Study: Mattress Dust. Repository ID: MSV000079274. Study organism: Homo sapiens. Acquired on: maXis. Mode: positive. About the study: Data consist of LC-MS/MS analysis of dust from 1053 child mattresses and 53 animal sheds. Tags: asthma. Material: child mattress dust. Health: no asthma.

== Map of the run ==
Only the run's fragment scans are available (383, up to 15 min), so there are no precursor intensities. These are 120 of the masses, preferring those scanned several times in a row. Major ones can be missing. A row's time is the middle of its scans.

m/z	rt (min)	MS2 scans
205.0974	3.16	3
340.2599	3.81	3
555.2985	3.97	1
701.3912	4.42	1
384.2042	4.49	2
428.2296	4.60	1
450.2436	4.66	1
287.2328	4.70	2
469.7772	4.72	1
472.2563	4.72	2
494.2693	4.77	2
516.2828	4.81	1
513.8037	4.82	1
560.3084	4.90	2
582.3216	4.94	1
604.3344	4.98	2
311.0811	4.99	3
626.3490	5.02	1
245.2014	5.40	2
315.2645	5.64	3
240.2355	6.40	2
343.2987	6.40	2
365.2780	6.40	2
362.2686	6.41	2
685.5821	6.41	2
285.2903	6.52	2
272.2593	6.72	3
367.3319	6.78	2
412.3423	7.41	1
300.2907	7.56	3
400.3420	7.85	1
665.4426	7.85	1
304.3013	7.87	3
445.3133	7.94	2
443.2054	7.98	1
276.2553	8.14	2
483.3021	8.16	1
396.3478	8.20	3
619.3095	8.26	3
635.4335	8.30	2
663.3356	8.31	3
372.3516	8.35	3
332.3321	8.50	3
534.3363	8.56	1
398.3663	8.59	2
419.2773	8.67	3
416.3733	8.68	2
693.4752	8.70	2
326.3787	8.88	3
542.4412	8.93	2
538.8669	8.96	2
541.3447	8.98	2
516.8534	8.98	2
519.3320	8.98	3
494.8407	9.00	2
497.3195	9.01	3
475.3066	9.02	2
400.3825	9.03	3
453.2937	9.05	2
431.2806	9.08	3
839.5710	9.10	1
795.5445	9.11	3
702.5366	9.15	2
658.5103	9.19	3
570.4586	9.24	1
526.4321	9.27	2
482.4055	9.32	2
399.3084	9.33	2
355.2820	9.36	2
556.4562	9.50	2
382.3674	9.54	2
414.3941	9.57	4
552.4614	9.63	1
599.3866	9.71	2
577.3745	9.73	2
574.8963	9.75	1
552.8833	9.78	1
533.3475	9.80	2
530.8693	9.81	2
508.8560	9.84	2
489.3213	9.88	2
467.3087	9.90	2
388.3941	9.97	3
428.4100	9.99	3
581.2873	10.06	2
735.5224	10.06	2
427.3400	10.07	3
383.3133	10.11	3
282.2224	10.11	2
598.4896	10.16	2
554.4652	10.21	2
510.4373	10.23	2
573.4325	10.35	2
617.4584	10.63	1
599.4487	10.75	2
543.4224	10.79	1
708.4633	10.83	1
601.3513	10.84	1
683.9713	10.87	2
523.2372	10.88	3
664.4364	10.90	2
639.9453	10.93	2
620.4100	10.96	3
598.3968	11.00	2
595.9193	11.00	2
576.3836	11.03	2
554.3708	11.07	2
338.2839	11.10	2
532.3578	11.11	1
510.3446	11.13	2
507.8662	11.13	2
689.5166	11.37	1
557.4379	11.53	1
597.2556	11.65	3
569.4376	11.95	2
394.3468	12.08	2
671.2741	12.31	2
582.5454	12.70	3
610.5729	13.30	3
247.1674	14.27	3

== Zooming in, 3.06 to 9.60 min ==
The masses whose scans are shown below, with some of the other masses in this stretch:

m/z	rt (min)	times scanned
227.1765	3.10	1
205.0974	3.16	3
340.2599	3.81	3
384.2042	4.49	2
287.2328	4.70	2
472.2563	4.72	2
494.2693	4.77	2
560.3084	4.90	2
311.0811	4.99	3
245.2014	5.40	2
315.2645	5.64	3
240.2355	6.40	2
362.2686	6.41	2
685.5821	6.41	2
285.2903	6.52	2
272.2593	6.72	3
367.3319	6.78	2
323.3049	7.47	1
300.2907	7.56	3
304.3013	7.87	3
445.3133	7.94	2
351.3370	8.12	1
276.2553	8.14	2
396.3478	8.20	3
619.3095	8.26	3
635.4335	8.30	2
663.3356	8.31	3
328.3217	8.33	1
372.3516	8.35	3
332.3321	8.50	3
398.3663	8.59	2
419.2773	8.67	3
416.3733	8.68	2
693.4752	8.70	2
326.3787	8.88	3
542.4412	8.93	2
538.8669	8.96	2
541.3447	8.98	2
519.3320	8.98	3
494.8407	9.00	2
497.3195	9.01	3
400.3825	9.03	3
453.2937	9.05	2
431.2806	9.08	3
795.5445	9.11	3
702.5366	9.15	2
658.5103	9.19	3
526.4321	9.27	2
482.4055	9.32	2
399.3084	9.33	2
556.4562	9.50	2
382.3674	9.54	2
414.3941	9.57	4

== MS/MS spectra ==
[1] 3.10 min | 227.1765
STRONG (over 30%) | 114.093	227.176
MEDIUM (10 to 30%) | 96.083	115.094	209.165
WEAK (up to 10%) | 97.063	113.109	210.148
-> Composition C12H23N2O2+; not identified further. Estimated probability 0.91.
Assigned peaks: 113.109: C6H13N2+; 114.093: C6H12NO+; 209.165: C12H21N2O+ loss of H2O; 210.148: C12H20NO2+ loss of NH3; 227.176: precursor

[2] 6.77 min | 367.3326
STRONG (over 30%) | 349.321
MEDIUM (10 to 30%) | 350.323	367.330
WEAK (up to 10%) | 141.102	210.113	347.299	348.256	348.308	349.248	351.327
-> Likely formula C22H42N2O2 ([M+H]+, ion C22H43N2O2+). Estimated probability 0.92.
Assigned peaks: 141.102: C7H13N2O+; 349.321: C22H41N2O+ loss of H2O; 367.330: precursor
Chance of each structure for C22H42N2O2 [M+H]+: 12-hydroxy-N-pyrrolidin-1-yloctadec-9-enamide, CCCCCCC(O)CC=CCCCCCCCC(=O)NN1CCCC1: 14%; CCCCCCC(O)CC=CCCCCCCCC1=NCCN1CCO (in silico): 5%; CCCCCCC(O)CC=CCCCCCCCC(=O)N1CCNCC1 (in silico): 3%; none of these: 78%

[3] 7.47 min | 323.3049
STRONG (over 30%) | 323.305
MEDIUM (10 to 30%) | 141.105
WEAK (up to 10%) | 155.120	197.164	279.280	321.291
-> Composition C20H39N2O+; not identified further.

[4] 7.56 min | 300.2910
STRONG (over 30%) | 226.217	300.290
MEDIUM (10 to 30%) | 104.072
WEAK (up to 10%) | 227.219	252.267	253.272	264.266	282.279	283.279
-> Composition C18H38NO2+; not identified further. Estimated probability 0.94.
Assigned peaks: 104.072: C4H10NO2+; 226.217: C14H28NO+ loss of C4H10O; 252.267: C17H34N+ loss of CH4O2; 282.279: C18H36NO+ loss of H2O; 300.290: precursor

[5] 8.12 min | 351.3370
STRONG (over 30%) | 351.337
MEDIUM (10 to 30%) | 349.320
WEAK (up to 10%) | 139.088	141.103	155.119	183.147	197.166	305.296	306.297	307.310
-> Tentative composition C22H43N2O+.

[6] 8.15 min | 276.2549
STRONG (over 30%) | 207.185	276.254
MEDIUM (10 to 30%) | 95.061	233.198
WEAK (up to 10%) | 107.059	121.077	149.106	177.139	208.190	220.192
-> Losses from the precursor: C4H8 to 220.192. No formula scored well. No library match.

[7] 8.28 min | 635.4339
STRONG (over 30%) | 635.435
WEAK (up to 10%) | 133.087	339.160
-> Tentative composition C31H64NaO11+. This ion alone may not settle the call.

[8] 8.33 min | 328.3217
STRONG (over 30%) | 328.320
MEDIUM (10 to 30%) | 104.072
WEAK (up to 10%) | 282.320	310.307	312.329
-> Composition C20H42NO2+; not identified further. Estimated probability 0.97.
Assigned peaks: 104.072: C4H10NO2+; 310.307: C20H40NO+ loss of H2O; 328.320: precursor
Chance of each structure for C20H41NO2 [M+H]+: 2-aminoicosanoic acid, CCCCCCCCCCCCCCCCCCC(N)C(=O)O: 24%; carboxymethyl-hexadecyl-dimethylazanium, CCCCCCCCCCCCCCCC[N+](C)(C)CC(=O)[O-]: 4%; none of these: 72%

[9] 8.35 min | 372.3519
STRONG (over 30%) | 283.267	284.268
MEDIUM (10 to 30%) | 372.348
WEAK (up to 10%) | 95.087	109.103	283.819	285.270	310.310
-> Composition C22H46NO3+; not identified further. Some main peaks are unassigned, so the spectrum may be mixed.

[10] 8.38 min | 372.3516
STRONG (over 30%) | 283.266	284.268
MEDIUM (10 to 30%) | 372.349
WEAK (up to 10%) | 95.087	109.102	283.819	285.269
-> Composition C22H46NO3+; not identified further. Some main peaks are unassigned, so the spectrum may be mixed.

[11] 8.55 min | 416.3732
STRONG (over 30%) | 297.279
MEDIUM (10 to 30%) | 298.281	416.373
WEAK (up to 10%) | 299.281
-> Tentative composition C24H50NO4+. Estimated probability 0.75.
Assigned peaks: 297.279: C19H37O2+; 416.373: precursor
Chance of each structure for C24H50NO4 [M]+: CCCCCCCCCCCCCCCCC(=O)OCC[N+](C)(CCO)CCO (in silico): 11%; none of these: 89%

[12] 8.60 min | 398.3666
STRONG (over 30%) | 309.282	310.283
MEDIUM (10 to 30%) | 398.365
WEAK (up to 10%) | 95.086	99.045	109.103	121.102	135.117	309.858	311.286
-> [M]+ of C24H48NO3; a weak lead is CCCCCCCCC=CCCCCCCCC(=O)OCC[N+](C)(C)CCO or something close to it. Estimated probability 0.58.
Assigned peaks: 309.282: C20H37O2+ loss of C4H11NO; 398.365: precursor

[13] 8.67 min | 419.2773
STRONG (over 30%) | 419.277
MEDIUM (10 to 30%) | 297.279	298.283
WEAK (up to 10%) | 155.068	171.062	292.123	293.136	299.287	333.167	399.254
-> Tentative composition C23H40NaO5+. This ion alone may not settle the call. Estimated probability 0.53.
Assigned peaks: 155.068: C6H12NaO3+; 171.062: C6H12NaO4+; 293.136: C14H22NaO5+; 297.279: C19H37O2+; 333.167: C17H26NaO5+ loss of C6H14; 419.277: precursor

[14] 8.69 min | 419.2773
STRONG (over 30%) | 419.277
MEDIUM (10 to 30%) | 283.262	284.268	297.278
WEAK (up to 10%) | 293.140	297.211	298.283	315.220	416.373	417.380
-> Tentative composition C23H40NaO5+. This ion alone may not settle the call. Estimated probability 0.64.
Assigned peaks: 283.262: C18H35O2+; 297.278: C19H37O2+; 315.220: C17H31O5+; 419.277: precursor

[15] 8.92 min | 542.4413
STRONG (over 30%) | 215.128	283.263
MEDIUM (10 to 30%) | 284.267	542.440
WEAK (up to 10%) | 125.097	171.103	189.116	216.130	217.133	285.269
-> Tentative composition C31H60NO6+. Estimated probability 0.67.
Assigned peaks: 215.128: C11H19O4+; 283.263: C18H35O2+; 542.440: precursor
Chance of each structure for C31H60NO6 [M]+: CCCCCCCCCCCCCCCC(=O)OCC[N+](C)(C)CCOC(=O)CCCCCCCC(=O)O (in silico): 15%; none of these: 85%

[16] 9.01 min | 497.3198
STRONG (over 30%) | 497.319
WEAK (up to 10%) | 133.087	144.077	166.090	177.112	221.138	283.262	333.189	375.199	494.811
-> Tentative formulas, best first: C26H45N2O7+, score 0.09. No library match.

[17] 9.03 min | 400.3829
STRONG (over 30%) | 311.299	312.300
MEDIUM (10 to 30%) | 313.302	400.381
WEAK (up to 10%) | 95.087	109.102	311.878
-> Composition C24H50NO3+; not identified further. A better scan would help confirm this.

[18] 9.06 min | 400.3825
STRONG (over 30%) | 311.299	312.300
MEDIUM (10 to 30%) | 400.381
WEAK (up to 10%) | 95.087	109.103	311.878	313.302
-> Composition C24H50NO3+; not identified further. A better scan would help confirm this.

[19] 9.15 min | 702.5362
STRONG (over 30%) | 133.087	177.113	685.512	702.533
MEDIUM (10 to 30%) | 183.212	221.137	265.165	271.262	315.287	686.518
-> Likely formula C35H72O12 ([M+NH4]+, ion C35H76NO12+). Estimated probability 0.80. Class: Organooxygen compounds.
Assigned peaks: 183.212: C13H27+; 221.137: C10H21O5+; 265.165: C12H25O6+; 271.262: C17H35O2+; 315.287: C19H39O3+; 685.512: C35H73O12+ loss of NH3; 702.533: precursor
Chance of each structure for C35H72O12 [M+NH4]+: CCCCCCCCCCCCCOCCOCCOCCOCCOCCOCCOCCOCCOCCOCCOCCO: 32%; CC(C)CCCCCCCCCCOCCOCCOCCOCCOCCOCCOCCOCCOCCOCCOCCO: 4%; none of these: 64%

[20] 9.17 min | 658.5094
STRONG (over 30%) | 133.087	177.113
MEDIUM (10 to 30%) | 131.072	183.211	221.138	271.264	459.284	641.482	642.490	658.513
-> [M+NH4]+ of C33H68O11; a weak lead is C13-Alcohol-10-ethoxylate, CCCCCCCCCCCCCOCCOCCOCCOCCOCCOCCOCCOCCOCCOCCO or something close to it. Estimated probability 0.52. Class: Organooxygen compounds.
Assigned peaks: 131.072: C6H11O3+; 183.211: C13H27+; 221.138: C10H21O5+; 271.264: C17H35O2+; 459.284: C20H43O11+; 641.482: C33H69O11+ loss of NH3; 658.513: precursor
Chance of each structure for C33H68O11 [M+NH4]+: C13-Alcohol-10-ethoxylate, CCCCCCCCCCCCCOCCOCCOCCOCCOCCOCCOCCOCCOCCOCCO: 41%; CC(C)CCCCCCCCCCOCCOCCOCCOCCOCCOCCOCCOCCOCCOCCO: 4%; none of these: 55%

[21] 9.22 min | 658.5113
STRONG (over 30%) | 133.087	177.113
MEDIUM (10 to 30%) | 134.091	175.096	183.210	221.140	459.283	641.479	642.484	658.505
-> [M+NH4]+ of C33H68O11; a weak lead is C13-Alcohol-10-ethoxylate, CCCCCCCCCCCCCOCCOCCOCCOCCOCCOCCOCCOCCOCCOCCO or something close to it. Estimated probability 0.52. Class: Organooxygen compounds.
Assigned peaks: 175.096: C8H15O4+; 183.210: C13H27+; 221.140: C10H21O5+; 459.283: C20H43O11+; 641.479: C33H69O11+ loss of NH3; 642.484: C32H68NO11+ loss of CH4; 658.505: precursor
Chance of each structure for C33H68O11 [M+NH4]+: C13-Alcohol-10-ethoxylate, CCCCCCCCCCCCCOCCOCCOCCOCCOCCOCCOCCOCCOCCOCCO: 41%; CC(C)CCCCCCCCCCOCCOCCOCCOCCOCCOCCOCCOCCOCCOCCO: 4%; none of these: 55%

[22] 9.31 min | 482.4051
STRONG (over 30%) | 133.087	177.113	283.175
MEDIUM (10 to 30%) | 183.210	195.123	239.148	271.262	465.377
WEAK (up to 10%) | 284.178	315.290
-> Likely formula C25H52O7 ([M+NH4]+, ion C25H56NO7+). Estimated probability 0.86.
Assigned peaks: 183.210: C13H27+; 195.123: C8H19O5+; 239.148: C10H23O6+; 283.175: C12H27O7+; 465.377: C25H53O7+ loss of NH3
Chance of each structure for C25H52O7 [M+NH4]+: CCCCCCCCCCCCCOCCOCCOCCOCCOCCOCCO: 24%; CCCCCCCCCCCC(C)OCCOCCOCCOCCOCCOCCO (in silico): 8%; none of these: 68%

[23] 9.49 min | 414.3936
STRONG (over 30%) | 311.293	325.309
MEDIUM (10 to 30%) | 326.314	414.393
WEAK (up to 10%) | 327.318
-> Likely formula C25H52NO3 ([M]+, ion C25H52NO3+). Estimated probability 0.84.
Assigned peaks: 311.293: C20H39O2+; 325.309: C21H41O2+ loss of C4H11NO; 414.393: precursor
Chance of each structure for C25H52NO3 [M]+: CCCCCCCCCCCCCCCCCC(=O)OCCC[N+](C)(C)CCO (in silico): 11%; none of these: 89%

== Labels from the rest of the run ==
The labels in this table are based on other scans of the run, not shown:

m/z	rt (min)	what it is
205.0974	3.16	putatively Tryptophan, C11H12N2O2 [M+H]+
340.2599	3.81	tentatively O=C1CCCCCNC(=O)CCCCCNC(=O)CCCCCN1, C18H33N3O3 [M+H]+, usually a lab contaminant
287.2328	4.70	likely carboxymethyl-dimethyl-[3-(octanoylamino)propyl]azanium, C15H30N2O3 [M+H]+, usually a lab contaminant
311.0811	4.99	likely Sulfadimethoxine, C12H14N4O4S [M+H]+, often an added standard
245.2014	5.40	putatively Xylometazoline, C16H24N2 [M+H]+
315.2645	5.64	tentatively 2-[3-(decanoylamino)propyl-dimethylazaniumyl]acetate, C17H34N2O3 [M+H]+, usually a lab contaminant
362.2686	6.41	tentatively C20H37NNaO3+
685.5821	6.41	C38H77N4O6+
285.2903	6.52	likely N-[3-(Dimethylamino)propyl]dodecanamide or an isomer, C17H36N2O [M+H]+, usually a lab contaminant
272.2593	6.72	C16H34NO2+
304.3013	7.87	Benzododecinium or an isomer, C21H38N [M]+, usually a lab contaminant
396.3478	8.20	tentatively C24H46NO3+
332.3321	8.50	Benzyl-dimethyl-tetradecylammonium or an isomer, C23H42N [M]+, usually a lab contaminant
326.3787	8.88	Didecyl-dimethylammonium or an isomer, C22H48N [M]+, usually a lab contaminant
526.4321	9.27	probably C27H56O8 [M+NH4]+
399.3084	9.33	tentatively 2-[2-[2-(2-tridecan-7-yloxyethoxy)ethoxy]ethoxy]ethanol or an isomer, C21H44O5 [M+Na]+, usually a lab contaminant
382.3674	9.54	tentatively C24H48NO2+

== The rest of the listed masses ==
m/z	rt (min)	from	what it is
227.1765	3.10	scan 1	C12H23N2O2+
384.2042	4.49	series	probably a PEG-type polymer or detergent, one of a series 44.026 Da apart in neutral mass
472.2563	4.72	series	probably a PEG-type polymer or detergent, one of a series 44.026 Da apart in neutral mass
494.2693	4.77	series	probably a PEG-type polymer or detergent, one of a series 44.026 Da apart in neutral mass
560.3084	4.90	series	probably a PEG-type polymer or detergent, one of a series 44.026 Da apart in neutral mass
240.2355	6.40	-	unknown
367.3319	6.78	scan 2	probably C22H42N2O2 [M+H]+
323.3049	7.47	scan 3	probably C20H39N2O+
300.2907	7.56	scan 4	C18H38NO2+
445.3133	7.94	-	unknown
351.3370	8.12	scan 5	tentatively C22H43N2O+
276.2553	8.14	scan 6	unknown
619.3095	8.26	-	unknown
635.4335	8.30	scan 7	tentatively C31H64NaO11+
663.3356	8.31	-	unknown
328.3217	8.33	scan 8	C20H42NO2+
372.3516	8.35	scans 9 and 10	probably C22H46NO3+ (the spectrum may be mixed)
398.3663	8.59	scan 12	tentatively CCCCCCCCC=CCCCCCCCC(=O)OCC[N+](C)(C)CCO or an isomer, C24H48NO3 [M]+, usually a lab contaminant
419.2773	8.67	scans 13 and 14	tentatively C23H40NaO5+
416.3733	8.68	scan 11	tentatively C24H50NO4+
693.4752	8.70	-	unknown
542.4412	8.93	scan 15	tentatively C31H60NO6+
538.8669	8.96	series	probably a PEG-type polymer or detergent, one of a series 44.026 Da apart in neutral mass
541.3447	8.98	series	probably a PEG-type polymer or detergent, one of a series 44.026 Da apart in neutral mass
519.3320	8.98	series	probably a PEG-type polymer or detergent, one of a series 44.026 Da apart in neutral mass
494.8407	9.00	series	probably a PEG-type polymer or detergent, one of a series 44.026 Da apart in neutral mass
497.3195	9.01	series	probably a PEG-type polymer or detergent, one of a series 44.026 Da apart in neutral mass
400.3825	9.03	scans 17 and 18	probably C24H50NO3+
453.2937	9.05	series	probably a PEG-type polymer or detergent, one of a series 44.026 Da apart in neutral mass
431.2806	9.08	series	probably a PEG-type polymer or detergent, one of a series 44.026 Da apart in neutral mass
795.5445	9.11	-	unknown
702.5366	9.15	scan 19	probably C35H72O12 [M+NH4]+
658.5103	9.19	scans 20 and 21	tentatively C13-Alcohol-10-ethoxylate or an isomer, C33H68O11 [M+NH4]+, usually a lab contaminant
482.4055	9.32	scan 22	probably C25H52O7 [M+NH4]+
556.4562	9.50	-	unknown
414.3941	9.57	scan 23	probably C25H52NO3 [M]+